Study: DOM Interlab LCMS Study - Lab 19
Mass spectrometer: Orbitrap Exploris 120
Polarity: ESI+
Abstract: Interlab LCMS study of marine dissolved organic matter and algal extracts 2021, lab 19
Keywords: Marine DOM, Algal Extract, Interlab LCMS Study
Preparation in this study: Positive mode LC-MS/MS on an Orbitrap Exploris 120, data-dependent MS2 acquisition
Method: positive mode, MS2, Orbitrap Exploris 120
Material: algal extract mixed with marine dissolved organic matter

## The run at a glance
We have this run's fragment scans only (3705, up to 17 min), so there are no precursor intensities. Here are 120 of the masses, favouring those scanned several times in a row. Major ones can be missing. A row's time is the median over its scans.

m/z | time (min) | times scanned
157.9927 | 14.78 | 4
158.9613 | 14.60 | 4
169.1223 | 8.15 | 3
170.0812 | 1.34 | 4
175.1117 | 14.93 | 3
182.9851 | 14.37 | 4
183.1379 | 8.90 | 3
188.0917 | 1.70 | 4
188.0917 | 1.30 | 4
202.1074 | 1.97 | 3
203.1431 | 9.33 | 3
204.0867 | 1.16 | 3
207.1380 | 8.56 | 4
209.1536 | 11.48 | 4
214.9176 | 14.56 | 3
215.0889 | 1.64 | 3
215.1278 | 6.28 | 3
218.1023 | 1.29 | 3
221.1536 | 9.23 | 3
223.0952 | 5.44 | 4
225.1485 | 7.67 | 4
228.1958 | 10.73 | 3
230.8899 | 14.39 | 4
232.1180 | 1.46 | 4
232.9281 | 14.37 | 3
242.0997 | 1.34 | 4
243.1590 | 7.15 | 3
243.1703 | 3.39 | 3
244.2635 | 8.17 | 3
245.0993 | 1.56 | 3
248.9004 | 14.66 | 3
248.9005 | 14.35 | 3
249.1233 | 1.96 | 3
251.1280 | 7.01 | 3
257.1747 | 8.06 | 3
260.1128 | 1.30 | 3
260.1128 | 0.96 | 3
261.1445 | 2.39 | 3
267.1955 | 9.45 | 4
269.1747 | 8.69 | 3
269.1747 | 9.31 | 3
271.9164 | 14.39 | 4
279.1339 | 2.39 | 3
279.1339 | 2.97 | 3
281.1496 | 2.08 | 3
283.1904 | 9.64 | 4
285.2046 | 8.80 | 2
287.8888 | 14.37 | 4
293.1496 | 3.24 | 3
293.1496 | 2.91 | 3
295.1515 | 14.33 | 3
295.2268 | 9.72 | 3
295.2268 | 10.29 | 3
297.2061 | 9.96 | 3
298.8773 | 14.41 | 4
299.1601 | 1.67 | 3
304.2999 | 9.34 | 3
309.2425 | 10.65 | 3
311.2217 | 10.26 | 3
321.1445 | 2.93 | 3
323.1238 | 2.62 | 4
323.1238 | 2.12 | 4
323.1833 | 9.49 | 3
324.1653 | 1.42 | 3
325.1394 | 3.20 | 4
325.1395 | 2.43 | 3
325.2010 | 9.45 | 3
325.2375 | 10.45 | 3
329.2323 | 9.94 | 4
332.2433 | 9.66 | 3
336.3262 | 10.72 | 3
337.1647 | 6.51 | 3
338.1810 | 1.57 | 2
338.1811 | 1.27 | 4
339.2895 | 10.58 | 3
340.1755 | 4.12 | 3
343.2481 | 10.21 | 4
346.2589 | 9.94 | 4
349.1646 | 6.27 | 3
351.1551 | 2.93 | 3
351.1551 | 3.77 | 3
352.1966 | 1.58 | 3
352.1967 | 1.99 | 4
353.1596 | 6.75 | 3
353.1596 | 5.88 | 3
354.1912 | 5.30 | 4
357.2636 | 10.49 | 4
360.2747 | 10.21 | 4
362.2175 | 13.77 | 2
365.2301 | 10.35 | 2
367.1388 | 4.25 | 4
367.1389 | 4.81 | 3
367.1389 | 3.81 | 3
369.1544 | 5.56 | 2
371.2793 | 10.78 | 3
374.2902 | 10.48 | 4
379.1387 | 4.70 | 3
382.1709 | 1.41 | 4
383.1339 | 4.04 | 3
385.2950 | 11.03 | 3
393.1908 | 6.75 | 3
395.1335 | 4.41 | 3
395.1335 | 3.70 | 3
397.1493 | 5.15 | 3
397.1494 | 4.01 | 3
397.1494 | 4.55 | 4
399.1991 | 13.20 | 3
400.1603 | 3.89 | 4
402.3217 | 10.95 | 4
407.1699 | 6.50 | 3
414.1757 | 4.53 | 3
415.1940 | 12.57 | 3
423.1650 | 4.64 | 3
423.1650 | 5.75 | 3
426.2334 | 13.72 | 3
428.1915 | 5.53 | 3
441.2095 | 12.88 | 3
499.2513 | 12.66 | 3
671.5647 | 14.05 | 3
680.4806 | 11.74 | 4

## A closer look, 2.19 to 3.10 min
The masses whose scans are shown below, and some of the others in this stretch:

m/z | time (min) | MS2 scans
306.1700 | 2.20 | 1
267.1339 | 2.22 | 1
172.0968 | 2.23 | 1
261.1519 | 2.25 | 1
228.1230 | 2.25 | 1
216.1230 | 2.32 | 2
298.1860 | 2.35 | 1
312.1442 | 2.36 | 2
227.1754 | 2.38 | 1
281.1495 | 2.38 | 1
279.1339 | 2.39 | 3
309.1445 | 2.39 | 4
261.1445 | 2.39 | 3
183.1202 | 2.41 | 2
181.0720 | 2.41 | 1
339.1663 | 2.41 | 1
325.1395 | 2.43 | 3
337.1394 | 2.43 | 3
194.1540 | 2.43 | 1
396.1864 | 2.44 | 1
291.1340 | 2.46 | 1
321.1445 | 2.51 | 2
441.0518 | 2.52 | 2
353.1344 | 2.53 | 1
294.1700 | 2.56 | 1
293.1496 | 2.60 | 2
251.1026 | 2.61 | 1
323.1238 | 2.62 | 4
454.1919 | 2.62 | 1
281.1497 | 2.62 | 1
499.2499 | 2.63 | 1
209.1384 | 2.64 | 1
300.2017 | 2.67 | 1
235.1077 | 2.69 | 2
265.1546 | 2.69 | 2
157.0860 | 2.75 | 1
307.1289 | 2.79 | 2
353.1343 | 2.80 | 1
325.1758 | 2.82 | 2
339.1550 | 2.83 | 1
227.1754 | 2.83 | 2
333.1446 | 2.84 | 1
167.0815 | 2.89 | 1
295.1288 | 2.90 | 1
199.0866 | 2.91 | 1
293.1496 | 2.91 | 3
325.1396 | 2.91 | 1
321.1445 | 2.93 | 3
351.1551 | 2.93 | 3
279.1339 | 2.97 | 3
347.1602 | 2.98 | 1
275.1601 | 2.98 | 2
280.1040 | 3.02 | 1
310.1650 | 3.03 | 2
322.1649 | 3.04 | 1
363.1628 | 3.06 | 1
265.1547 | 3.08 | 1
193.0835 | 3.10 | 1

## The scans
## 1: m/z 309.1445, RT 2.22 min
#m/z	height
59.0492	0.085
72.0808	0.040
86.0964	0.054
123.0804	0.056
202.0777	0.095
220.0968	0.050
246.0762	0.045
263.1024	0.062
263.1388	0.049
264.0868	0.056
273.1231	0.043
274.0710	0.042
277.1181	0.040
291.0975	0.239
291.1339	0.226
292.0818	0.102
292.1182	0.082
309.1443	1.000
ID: Composition C15H21N2O5+; not identified further. Confidence 0.98.
Peak assignments:
- 59.0492 C3H7O+
- 72.0808 C4H10N+
- 86.0964 C5H12N+
- 220.0968 C12H14NO3+ (C3H7NO2 lost)
- 246.0762 C13H12NO4+
- 263.1024 C13H15N2O4+ (C2H6O lost)
- 263.1388 C14H19N2O3+ (CH2O2 lost)
- 264.0868 C13H14NO5+ (C2H7N lost)
- 273.1231 C15H17N2O3+ (2 H2O lost)
- 277.1181 C14H17N2O4+ (CH4O lost)
- 291.1339 C15H19N2O4+ (H2O lost)
- 292.1182 C15H18NO5+ (NH3 lost)
- 309.1443 C15H21N2O5+ (precursor)

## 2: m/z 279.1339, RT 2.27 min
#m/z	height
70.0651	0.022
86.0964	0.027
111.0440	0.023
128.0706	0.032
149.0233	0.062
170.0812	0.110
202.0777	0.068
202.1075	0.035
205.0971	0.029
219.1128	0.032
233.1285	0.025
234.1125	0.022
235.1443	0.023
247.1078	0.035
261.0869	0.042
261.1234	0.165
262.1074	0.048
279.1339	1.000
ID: Likely formula C14H18N2O4 ([M+H]+, ion C14H19N2O4+). Confidence 0.79.
Peak assignments:
- 70.0651 C4H8N+
- 86.0964 C5H12N+
- 111.0440 C6H7O2+
- 128.0706 C6H10NO2+
- 149.0233 C8H5O3+
- 170.0812 C8H12NO3+
- 202.1075 C9H16NO4+ (C5H3N lost)
- 205.0971 C11H13N2O2+ (C3H6O2 lost)
- 219.1128 C12H15N2O2+ (C2H4O2 lost)
- 233.1285 C13H17N2O2+ (CH2O2 lost)
- 234.1125 C13H16NO3+ (CH3NO lost)
- 235.1443 C13H19N2O2+ (CO2 lost)
- 247.1078 C13H15N2O3+ (CH4O lost)
- 261.1234 C14H17N2O3+ (H2O lost)
- 262.1074 C14H16NO4+ (NH3 lost)
- 279.1339 C14H19N2O4+ (precursor)

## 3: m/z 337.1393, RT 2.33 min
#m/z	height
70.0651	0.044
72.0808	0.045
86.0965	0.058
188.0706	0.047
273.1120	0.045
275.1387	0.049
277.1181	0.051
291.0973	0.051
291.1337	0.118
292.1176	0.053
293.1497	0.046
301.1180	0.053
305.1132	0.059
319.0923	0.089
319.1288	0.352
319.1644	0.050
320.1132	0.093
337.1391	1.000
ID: Likely formula C16H20N2O6 ([M+H]+, ion C16H21N2O6+). Confidence 0.83.
Candidates for C16H20N2O6 [M+H]+, with the chance of each:
- 0.39 Pyriferine C, COc1ccc(C)c(C(=O)C2(C)N=C(O)CCC(N)C(=O)O2)c1O
- 0.61 none of these
Peak assignments:
- 70.0651 C4H8N+
- 72.0808 C4H10N+
- 86.0965 C5H12N+
- 188.0706 C11H10NO2+
- 275.1387 C15H19N2O3+ (CH2O3 lost)
- 277.1181 C14H17N2O4+ (C2H4O2 lost)
- 291.0973 C14H15N2O5+ (C2H6O lost)
- 291.1337 C15H19N2O4+ (CH2O2 lost)
- 292.1176 C15H18NO5+ (CH3NO lost)
- 293.1497 C15H21N2O4+ (CO2 lost)
- 301.1180 C16H17N2O4+ (2 H2O lost)
- 305.1132 C15H17N2O5+ (CH4O lost)
- 319.1288 C16H19N2O5+ (H2O lost)
- 320.1132 C16H18NO6+ (NH3 lost)
- 337.1391 C16H21N2O6+ (precursor)

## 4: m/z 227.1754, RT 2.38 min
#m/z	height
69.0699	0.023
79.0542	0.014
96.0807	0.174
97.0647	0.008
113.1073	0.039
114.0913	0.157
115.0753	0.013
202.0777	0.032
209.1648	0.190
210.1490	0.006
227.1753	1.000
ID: Composition C12H23N2O2+; not identified further. Confidence 0.99.
Peak assignments:
- 69.0699 C5H9+
- 79.0542 C6H7+
- 96.0807 C6H10N+
- 97.0647 C6H9O+
- 113.1073 C6H13N2+
- 114.0913 C6H12NO+
- 115.0753 C6H11O2+
- 209.1648 C12H21N2O+ (H2O lost)
- 227.1753 C12H23N2O2+ (precursor)

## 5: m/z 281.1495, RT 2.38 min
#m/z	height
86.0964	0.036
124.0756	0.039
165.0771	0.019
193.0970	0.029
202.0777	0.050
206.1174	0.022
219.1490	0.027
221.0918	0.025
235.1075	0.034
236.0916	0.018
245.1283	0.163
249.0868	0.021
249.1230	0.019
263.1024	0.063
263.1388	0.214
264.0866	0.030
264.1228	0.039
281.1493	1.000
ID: Composition C14H21N2O4+; not identified further. Confidence 1.00.
Peak assignments:
- 86.0964 C5H12N+
- 124.0756 C7H10NO+
- 193.0970 C10H13N2O2+ (C4H8O2 lost)
- 206.1174 C12H16NO2+ (C2H5NO2 lost)
- 219.1490 C13H19N2O+ (CH2O3 lost)
- 221.0918 C11H13N2O3+ (C3H8O lost)
- 235.1075 C12H15N2O3+ (C2H6O lost)
- 236.0916 C12H14NO4+ (C2H7N lost)
- 245.1283 C14H17N2O2+ (2 H2O lost)
- 249.1230 C13H17N2O3+ (CH4O lost)
- 263.1388 C14H19N2O3+ (H2O lost)
- 264.1228 C14H18NO4+ (NH3 lost)
- 281.1493 C14H21N2O4+ (precursor)

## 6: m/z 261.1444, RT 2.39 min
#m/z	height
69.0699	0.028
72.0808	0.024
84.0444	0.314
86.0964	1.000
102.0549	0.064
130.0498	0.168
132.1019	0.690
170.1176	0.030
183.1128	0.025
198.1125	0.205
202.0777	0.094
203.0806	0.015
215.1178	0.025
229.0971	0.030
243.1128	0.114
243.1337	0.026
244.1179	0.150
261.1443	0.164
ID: Neutral formula C11H20N2O5 ([M+H]+); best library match gamma-Glutamylleucine, SMILES CC(C)CC(N=C(O)CCC(N)C(=O)O)C(=O)O. Stereochemistry is not determined.
Peak assignments:
- 84.0444 C4H6NO+
- 86.0964 C5H12N+
- 102.0549 C4H8NO2+
- 130.0498 C5H8NO3+
- 132.1019 C6H14NO2+
- 170.1176 C9H16NO2+ (C2H5NO3 lost)
- 198.1125 C10H16NO3+ (CH5NO2 lost)
- 243.1337 C11H19N2O4+ (H2O lost)
- 244.1179 C11H18NO5+ (NH3 lost)
- 261.1443 C11H21N2O5+ (precursor)

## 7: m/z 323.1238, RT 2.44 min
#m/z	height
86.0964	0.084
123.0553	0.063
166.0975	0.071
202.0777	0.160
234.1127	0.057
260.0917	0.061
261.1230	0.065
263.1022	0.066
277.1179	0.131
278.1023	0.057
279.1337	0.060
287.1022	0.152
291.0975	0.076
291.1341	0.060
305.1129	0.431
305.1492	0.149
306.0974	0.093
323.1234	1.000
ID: Ion formula probably C15H19N2O6+. Confidence 0.88.
Peak assignments:
- 86.0964 C5H12N+
- 123.0553 C6H7N2O+
- 234.1127 C13H16NO3+ (C2H3NO3 lost)
- 260.0917 C14H14NO4+ (CH5NO2 lost)
- 261.1230 C14H17N2O3+ (CH2O3 lost)
- 263.1022 C13H15N2O4+ (C2H4O2 lost)
- 277.1179 C14H17N2O4+ (CH2O2 lost)
- 278.1023 C14H16NO5+ (CH3NO lost)
- 279.1337 C14H19N2O4+ (CO2 lost)
- 287.1022 C15H15N2O4+ (2 H2O lost)
- 291.0975 C14H15N2O5+ (CH4O lost)
- 305.1129 C15H17N2O5+ (H2O lost)
- 306.0974 C15H16NO6+ (NH3 lost)
- 323.1234 C15H19N2O6+ (precursor)

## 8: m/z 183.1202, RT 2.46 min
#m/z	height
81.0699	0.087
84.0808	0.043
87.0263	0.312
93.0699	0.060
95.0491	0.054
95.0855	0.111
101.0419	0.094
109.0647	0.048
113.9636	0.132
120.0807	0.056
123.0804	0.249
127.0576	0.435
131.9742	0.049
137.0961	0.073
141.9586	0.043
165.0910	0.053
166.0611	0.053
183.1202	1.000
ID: Mass differences fit C4H8 to 127.0576. Fragments with one fitting formula: 95.0855 C7H11+, 93.0699 C7H9+, 84.0808 C5H10N+, 81.0699 C6H9+. Formula: undetermined. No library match.

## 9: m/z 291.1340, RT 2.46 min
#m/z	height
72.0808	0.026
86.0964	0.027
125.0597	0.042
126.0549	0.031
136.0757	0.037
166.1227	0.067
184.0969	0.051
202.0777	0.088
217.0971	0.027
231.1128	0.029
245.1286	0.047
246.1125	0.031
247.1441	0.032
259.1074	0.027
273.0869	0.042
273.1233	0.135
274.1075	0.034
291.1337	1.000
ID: Composition C15H19N2O4+; not identified further. Confidence 0.98.
Peak assignments:
- 72.0808 C4H10N+
- 86.0964 C5H12N+
- 125.0597 C7H9O2+
- 126.0549 C6H8NO2+
- 136.0757 C8H10NO+
- 166.1227 C10H16NO+
- 184.0969 C9H14NO3+
- 217.0971 C12H13N2O2+ (C3H6O2 lost)
- 231.1128 C13H15N2O2+ (C2H4O2 lost)
- 245.1286 C14H17N2O2+ (CH2O2 lost)
- 246.1125 C14H16NO3+ (CH3NO lost)
- 247.1441 C14H19N2O2+ (CO2 lost)
- 259.1074 C14H15N2O3+ (CH4O lost)
- 273.1233 C15H17N2O3+ (H2O lost)
- 274.1075 C15H16NO4+ (NH3 lost)
- 291.1337 C15H19N2O4+ (precursor)

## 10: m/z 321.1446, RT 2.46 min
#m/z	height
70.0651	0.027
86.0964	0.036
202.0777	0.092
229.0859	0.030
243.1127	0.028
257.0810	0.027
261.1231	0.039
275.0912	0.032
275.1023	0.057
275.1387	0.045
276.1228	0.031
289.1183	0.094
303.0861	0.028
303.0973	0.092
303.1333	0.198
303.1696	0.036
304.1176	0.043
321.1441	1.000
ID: Composition C16H21N2O5+; not identified further. Confidence 0.99.
Peak assignments:
- 70.0651 C4H8N+
- 86.0964 C5H12N+
- 229.0859 C14H13O3+ (C2H8N2O2 lost)
- 243.1127 C14H15N2O2+ (C2H6O3 lost)
- 257.0810 C15H13O4+
- 261.1231 C14H17N2O3+ (C2H4O2 lost)
- 275.0912 C15H15O5+ (CH6N2 lost)
- 275.1023 C14H15N2O4+ (C2H6O lost)
- 275.1387 C15H19N2O3+ (CH2O2 lost)
- 276.1228 C15H18NO4+ (CH3NO lost)
- 289.1183 C15H17N2O4+ (CH4O lost)
- 303.1333 C16H19N2O4+ (H2O lost)
- 304.1176 C16H18NO5+ (NH3 lost)
- 321.1441 C16H21N2O5+ (precursor)

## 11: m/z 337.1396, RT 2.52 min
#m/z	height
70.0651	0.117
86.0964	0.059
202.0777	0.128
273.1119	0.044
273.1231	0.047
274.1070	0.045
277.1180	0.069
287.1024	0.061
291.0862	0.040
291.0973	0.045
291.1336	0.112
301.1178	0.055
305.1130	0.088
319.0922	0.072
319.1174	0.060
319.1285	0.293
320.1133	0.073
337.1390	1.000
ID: Composition C16H21N2O6+; not identified further. A better scan would help confirm this. Confidence 0.93.
Candidates for C16H20N2O6 [M+H]+, with the chance of each:
- 0.12 Pyriferine C, COc1ccc(C)c(C(=O)C2(C)N=C(O)CCC(N)C(=O)O2)c1O
- 0.88 none of these
Peak assignments:
- 70.0651 C4H8N+
- 86.0964 C5H12N+
- 273.1231 C15H17N2O3+ (CH2O2 + H2O lost)
- 274.1070 C15H16NO4+ (CH5NO2 lost)
- 277.1180 C14H17N2O4+ (C2H4O2 lost)
- 287.1024 C15H15N2O4+
- 291.0862 C15H15O6+ (CH6N2 lost)
- 291.0973 C14H15N2O5+ (C2H6O lost)
- 291.1336 C15H19N2O4+ (CH2O2 lost)
- 301.1178 C16H17N2O4+ (2 H2O lost)
- 305.1130 C15H17N2O5+ (CH4O lost)
- 319.1285 C16H19N2O5+ (H2O lost)
- 320.1133 C16H18NO6+ (NH3 lost)
- 337.1390 C16H21N2O6+ (precursor)

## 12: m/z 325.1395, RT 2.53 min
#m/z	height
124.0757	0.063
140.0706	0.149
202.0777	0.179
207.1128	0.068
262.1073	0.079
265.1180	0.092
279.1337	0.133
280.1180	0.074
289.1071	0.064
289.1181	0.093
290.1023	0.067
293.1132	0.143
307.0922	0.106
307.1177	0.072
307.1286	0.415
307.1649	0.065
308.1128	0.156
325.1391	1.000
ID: Likely formula C15H20N2O6 ([M+H]+, ion C15H21N2O6+). Confidence 0.82.
Candidates for C15H20N2O6 [M+H]+, with the chance of each:
- 0.05 O=C(O)CCCCCN=CC=C1C=C(C(=O)O)NC(C(=O)O)C1 (in silico)
- 0.05 CC(C)CC(N=CC=C1C=C(C(=O)O)NC(C(=O)O)C1)C(=O)O
- 0.04 CCC(C)C(N=CC=C1C=C(C(=O)O)NC(C(=O)O)C1)C(=O)O
- 0.04 NC(CCCCNC1=CC(=O)C(=O)C=C1CCC(=O)O)C(=O)O
- 0.82 none of these
Peak assignments:
- 124.0757 C7H10NO+
- 140.0706 C7H10NO2+
- 207.1128 C11H15N2O2+
- 262.1073 C14H16NO4+ (CH5NO2 lost)
- 265.1180 C13H17N2O4+ (C2H4O2 lost)
- 279.1337 C14H19N2O4+ (CH2O2 lost)
- 280.1180 C14H18NO5+ (CH3NO lost)
- 289.1181 C15H17N2O4+ (2 H2O lost)
- 290.1023 C15H16NO5+ (H2O + NH3 lost)
- 293.1132 C14H17N2O5+ (CH4O lost)
- 307.1286 C15H19N2O5+ (H2O lost)
- 308.1128 C15H18NO6+ (NH3 lost)
- 325.1391 C15H21N2O6+ (precursor)

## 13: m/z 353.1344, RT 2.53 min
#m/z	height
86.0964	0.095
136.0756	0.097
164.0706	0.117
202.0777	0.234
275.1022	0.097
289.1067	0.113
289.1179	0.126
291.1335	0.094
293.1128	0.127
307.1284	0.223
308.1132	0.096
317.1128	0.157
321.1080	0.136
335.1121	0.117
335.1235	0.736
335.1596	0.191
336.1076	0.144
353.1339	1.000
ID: Ion formula probably C16H21N2O7+. A better scan would help confirm this. Confidence 0.89.
Peak assignments:
- 86.0964 C5H12N+
- 136.0756 C8H10NO+
- 164.0706 C9H10NO2+
- 275.1022 C14H15N2O4+ (C2H6O3 lost)
- 289.1179 C15H17N2O4+ (CH2O2 + H2O lost)
- 291.1335 C15H19N2O4+ (CH2O3 lost)
- 293.1128 C14H17N2O5+ (C2H4O2 lost)
- 307.1284 C15H19N2O5+ (CH2O2 lost)
- 308.1132 C15H18NO6+ (CH3NO lost)
- 317.1128 C16H17N2O5+ (2 H2O lost)
- 321.1080 C15H17N2O6+ (CH4O lost)
- 335.1235 C16H19N2O6+ (H2O lost)
- 336.1076 C16H18NO7+ (NH3 lost)
- 353.1339 C16H21N2O7+ (precursor)

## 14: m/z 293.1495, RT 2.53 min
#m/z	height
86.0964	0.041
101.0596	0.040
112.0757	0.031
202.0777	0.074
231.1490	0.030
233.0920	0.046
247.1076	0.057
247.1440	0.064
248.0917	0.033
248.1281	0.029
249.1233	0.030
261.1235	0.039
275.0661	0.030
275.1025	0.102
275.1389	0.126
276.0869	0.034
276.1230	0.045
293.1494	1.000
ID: Likely formula C15H20N2O4 ([M+H]+, ion C15H21N2O4+). Confidence 0.81.
Peak assignments:
- 86.0964 C5H12N+
- 101.0596 C5H9O2+
- 112.0757 C6H10NO+
- 231.1490 C14H19N2O+ (CH2O3 lost)
- 233.0920 C12H13N2O3+ (C3H8O lost)
- 247.1076 C13H15N2O3+ (C2H6O lost)
- 247.1440 C14H19N2O2+ (CH2O2 lost)
- 248.0917 C13H14NO4+ (C2H7N lost)
- 248.1281 C14H18NO3+ (CH3NO lost)
- 249.1233 C13H17N2O3+ (C2H4O lost)
- 261.1235 C14H17N2O3+ (CH4O lost)
- 275.1389 C15H19N2O3+ (H2O lost)
- 276.1230 C15H18NO4+ (NH3 lost)
- 293.1494 C15H21N2O4+ (precursor)

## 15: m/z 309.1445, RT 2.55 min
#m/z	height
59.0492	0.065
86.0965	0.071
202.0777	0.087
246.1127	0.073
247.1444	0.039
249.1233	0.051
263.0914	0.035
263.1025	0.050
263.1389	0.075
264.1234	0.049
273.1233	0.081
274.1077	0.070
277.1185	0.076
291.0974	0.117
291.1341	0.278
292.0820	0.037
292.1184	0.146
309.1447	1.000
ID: Ion formula probably C15H21N2O5+. Confidence 0.60.
Peak assignments:
- 59.0492 C3H7O+
- 86.0965 C5H12N+
- 246.1127 C14H16NO3+ (CH5NO2 lost)
- 247.1444 C14H19N2O2+ (CH2O3 lost)
- 249.1233 C13H17N2O3+ (C2H4O2 lost)
- 263.0914 C14H15O5+ (CH6N2 lost)
- 263.1025 C13H15N2O4+ (C2H6O lost)
- 263.1389 C14H19N2O3+ (CH2O2 lost)
- 264.1234 C14H18NO4+ (CH3NO lost)
- 273.1233 C15H17N2O3+ (2 H2O lost)
- 274.1077 C15H16NO4+ (H2O + NH3 lost)
- 277.1185 C14H17N2O4+ (CH4O lost)
- 291.1341 C15H19N2O4+ (H2O lost)
- 292.1184 C15H18NO5+ (NH3 lost)
- 309.1447 C15H21N2O5+ (precursor)

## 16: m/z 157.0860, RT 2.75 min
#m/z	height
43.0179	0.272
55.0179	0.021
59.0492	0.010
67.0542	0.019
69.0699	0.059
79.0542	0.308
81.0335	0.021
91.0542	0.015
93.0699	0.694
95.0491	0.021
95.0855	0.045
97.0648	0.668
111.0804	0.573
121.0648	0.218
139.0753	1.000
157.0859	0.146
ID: Composition C8H13O3+; not identified further. Confidence 1.00.
Peak assignments:
- 43.0179 C2H3O+
- 69.0699 C5H9+ (C3H4O3 lost)
- 79.0542 C6H7+ (C2H6O3 lost)
- 93.0699 C7H9+ (CH2O2 + H2O lost)
- 95.0855 C7H11+ (CH2O3 lost)
- 97.0648 C6H9O+ (C2H4O2 lost)
- 111.0804 C7H11O+ (CH2O2 lost)
- 121.0648 C8H9O+ (2 H2O lost)
- 139.0753 C8H11O2+ (H2O lost)
- 157.0859 C8H13O3+ (precursor)

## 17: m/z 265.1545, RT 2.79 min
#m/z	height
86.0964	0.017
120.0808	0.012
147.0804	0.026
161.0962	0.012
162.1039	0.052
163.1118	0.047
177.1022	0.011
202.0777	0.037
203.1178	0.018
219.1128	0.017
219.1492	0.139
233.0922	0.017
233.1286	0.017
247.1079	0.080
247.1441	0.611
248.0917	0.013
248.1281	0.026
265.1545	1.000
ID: Composition C14H21N2O3+; not identified further. Confidence 1.00.
Peak assignments:
- 147.0804 C10H11O+
- 163.1118 C11H15O+
- 219.1492 C13H19N2O+ (CH2O2 lost)
- 247.1441 C14H19N2O2+ (H2O lost)
- 248.1281 C14H18NO3+ (NH3 lost)
- 265.1545 C14H21N2O3+ (precursor)

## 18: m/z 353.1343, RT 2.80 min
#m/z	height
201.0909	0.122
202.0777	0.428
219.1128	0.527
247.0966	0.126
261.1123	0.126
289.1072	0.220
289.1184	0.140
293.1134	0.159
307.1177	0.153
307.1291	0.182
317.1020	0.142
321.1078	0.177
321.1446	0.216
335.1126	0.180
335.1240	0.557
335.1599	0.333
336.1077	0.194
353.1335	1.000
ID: Ion formula probably C16H21N2O7+. Confidence 0.75.
Peak assignments:
- 201.0909 C13H13O2+
- 219.1128 C12H15N2O2+
- 247.0966 C14H15O4+
- 261.1123 C15H17O4+ (CH4N2O3 lost)
- 289.1184 C15H17N2O4+ (CH2O2 + H2O lost)
- 293.1134 C14H17N2O5+ (C2H4O2 lost)
- 307.1291 C15H19N2O5+ (CH2O2 lost)
- 321.1078 C15H17N2O6+ (CH4O lost)
- 335.1240 C16H19N2O6+ (H2O lost)
- 336.1077 C16H18NO7+ (NH3 lost)
- 353.1335 C16H21N2O7+ (precursor)

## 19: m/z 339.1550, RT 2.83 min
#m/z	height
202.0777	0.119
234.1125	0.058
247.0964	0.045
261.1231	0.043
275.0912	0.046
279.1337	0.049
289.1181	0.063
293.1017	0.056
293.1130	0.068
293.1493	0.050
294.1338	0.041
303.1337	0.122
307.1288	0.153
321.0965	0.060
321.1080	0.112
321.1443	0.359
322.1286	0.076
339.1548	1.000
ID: Composition C16H23N2O6+; not identified further. This ion alone may not settle the call. Confidence 0.97.
Peak assignments:
- 234.1125 C13H16NO3+
- 247.0964 C14H15O4+ (C2H8N2O2 lost)
- 261.1231 C14H17N2O3+ (C2H6O3 lost)
- 275.0912 C15H15O5+
- 279.1337 C14H19N2O4+ (C2H4O2 lost)
- 289.1181 C15H17N2O4+
- 293.1017 C15H17O6+ (CH6N2 lost)
- 293.1130 C14H17N2O5+ (C2H6O lost)
- 293.1493 C15H21N2O4+ (CH2O2 lost)
- 294.1338 C15H20NO5+ (CH3NO lost)
- 303.1337 C16H19N2O4+ (2 H2O lost)
- 307.1288 C15H19N2O5+ (CH4O lost)
- 321.1443 C16H21N2O5+ (H2O lost)
- 322.1286 C16H20NO6+ (NH3 lost)
- 339.1548 C16H23N2O6+ (precursor)

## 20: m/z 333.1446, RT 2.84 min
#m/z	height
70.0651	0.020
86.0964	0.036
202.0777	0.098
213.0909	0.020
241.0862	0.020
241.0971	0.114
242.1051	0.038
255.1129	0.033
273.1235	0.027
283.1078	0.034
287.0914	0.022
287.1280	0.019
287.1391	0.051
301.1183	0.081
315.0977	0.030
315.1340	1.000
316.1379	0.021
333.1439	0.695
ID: Composition C17H21N2O5+; not identified further. Confidence 1.00.
Peak assignments:
- 241.0971 C14H13N2O2+ (C3H8O3 lost)
- 287.1391 C16H19N2O3+ (CH2O2 lost)
- 301.1183 C16H17N2O4+ (CH4O lost)
- 315.1340 C17H19N2O4+ (H2O lost)
- 333.1439 C17H21N2O5+ (precursor)

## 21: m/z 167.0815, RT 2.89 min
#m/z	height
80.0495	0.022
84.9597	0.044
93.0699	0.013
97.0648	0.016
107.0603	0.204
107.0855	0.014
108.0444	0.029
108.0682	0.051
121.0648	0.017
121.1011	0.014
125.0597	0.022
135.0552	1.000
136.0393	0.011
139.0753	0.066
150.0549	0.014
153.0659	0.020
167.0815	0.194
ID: Likely formula C8H10N2O2 ([M+H]+, ion C8H11N2O2+). Confidence 0.99.
Peak assignments:
- 107.0603 C6H7N2+ (C2H4O2 lost)
- 135.0552 C7H7N2O+ (CH4O lost)
- 167.0815 C8H11N2O2+ (precursor)

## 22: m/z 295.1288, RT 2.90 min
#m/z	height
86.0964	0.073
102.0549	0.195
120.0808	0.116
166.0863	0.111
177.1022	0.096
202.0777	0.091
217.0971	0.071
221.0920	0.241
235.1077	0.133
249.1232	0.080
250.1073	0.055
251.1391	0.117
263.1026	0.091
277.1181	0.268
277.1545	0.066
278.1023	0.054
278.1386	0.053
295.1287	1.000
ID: Likely formula C14H18N2O5 ([M+H]+, ion C14H19N2O5+). Confidence 0.91.
Peak assignments:
- 86.0964 C5H12N+
- 102.0549 C4H8NO2+
- 120.0808 C8H10N+
- 166.0863 C9H12NO2+
- 177.1022 C10H13N2O+
- 217.0971 C12H13N2O2+ (C2H6O3 lost)
- 221.0920 C11H13N2O3+ (C3H6O2 lost)
- 235.1077 C12H15N2O3+ (C2H4O2 lost)
- 249.1232 C13H17N2O3+ (CH2O2 lost)
- 250.1073 C13H16NO4+ (CH3NO lost)
- 251.1391 C13H19N2O3+ (CO2 lost)
- 263.1026 C13H15N2O4+ (CH4O lost)
- 277.1181 C14H17N2O4+ (H2O lost)
- 278.1023 C14H16NO5+ (NH3 lost)
- 295.1287 C14H19N2O5+ (precursor)

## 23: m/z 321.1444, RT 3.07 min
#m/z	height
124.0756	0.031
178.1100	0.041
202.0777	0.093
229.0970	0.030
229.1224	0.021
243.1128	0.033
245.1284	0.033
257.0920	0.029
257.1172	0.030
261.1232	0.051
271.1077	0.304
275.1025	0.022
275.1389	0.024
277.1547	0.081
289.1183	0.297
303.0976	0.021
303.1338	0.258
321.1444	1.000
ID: Composition C16H21N2O5+; not identified further. Confidence 1.00.
Peak assignments:
- 124.0756 C7H10NO+
- 178.1100 C10H14N2O+•
- 229.0970 C13H13N2O2+ (C3H8O3 lost)
- 229.1224 C15H17O2+ (CH4N2O3 lost)
- 243.1128 C14H15N2O2+ (C2H6O3 lost)
- 245.1284 C14H17N2O2+ (C2H4O3 lost)
- 257.0920 C14H13N2O3+
- 261.1232 C14H17N2O3+ (C2H4O2 lost)
- 271.1077 C15H15N2O3+
- 275.1025 C14H15N2O4+ (C2H6O lost)
- 275.1389 C15H19N2O3+ (CH2O2 lost)
- 277.1547 C15H21N2O3+ (CO2 lost)
- 289.1183 C15H17N2O4+ (CH4O lost)
- 303.1338 C16H19N2O4+ (H2O lost)
- 321.1444 C16H21N2O5+ (precursor)

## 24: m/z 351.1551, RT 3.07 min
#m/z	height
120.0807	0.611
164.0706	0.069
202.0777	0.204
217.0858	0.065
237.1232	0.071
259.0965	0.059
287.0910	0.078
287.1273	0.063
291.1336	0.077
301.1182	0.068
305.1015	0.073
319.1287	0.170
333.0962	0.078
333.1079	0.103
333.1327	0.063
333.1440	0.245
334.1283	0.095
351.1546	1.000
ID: Reads as metal adduct ion. Confidence 0.56.

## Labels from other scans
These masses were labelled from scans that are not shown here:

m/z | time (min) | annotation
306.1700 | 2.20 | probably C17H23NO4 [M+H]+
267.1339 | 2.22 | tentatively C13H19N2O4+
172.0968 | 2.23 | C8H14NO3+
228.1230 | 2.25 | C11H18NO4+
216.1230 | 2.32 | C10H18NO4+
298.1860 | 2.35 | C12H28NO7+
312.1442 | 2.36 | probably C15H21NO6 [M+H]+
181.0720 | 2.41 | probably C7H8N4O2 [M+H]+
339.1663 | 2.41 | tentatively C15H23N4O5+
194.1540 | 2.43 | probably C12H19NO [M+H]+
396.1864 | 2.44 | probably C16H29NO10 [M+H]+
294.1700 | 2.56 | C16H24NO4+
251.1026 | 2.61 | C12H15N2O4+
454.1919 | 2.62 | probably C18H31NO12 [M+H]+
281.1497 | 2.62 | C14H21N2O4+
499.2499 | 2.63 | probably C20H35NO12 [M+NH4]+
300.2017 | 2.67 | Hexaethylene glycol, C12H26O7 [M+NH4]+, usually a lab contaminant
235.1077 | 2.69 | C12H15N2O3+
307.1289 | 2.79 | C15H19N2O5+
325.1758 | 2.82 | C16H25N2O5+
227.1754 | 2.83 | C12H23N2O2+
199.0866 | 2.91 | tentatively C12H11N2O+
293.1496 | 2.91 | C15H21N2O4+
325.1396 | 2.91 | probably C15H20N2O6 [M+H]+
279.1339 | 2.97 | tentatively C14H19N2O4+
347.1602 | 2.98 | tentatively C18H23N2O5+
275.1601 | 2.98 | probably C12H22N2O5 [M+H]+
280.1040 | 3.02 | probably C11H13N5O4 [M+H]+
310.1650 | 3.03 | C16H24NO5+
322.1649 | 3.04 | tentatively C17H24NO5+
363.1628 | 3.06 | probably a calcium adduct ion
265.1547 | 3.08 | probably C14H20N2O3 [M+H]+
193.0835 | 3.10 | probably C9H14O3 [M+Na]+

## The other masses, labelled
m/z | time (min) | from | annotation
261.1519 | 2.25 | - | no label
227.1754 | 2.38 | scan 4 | C12H23N2O2+
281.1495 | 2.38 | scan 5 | C14H21N2O4+
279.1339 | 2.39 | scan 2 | probably C14H18N2O4 [M+H]+
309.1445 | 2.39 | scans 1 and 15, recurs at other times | C15H21N2O5+ (perhaps background, or a peak's tail)
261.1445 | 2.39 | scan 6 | putatively gamma-Glutamylleucine or an isomer, C11H20N2O5 [M+H]+
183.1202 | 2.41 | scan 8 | no label
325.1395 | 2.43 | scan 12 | probably C15H20N2O6 [M+H]+
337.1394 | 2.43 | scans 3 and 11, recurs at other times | probably C16H20N2O6 [M+H]+ (perhaps background, or a peak's tail)
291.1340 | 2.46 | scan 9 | C15H19N2O4+
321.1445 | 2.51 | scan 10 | C16H21N2O5+
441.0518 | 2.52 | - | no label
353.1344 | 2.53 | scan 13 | tentatively C16H21N2O7+
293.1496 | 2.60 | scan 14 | probably C15H20N2O4 [M+H]+
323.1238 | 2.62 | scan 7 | tentatively C15H19N2O6+
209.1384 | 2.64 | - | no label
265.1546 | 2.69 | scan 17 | C14H21N2O3+
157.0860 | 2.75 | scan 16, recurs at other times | C8H13O3+ (perhaps background, or a peak's tail)
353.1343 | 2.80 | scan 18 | tentatively C16H21N2O7+
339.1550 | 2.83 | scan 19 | probably C16H23N2O6+
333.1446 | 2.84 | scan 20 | C17H21N2O5+
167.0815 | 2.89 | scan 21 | probably C8H10N2O2 [M+H]+
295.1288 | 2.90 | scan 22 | probably C14H18N2O5 [M+H]+
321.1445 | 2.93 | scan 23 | C16H21N2O5+
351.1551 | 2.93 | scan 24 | probably a metal adduct ion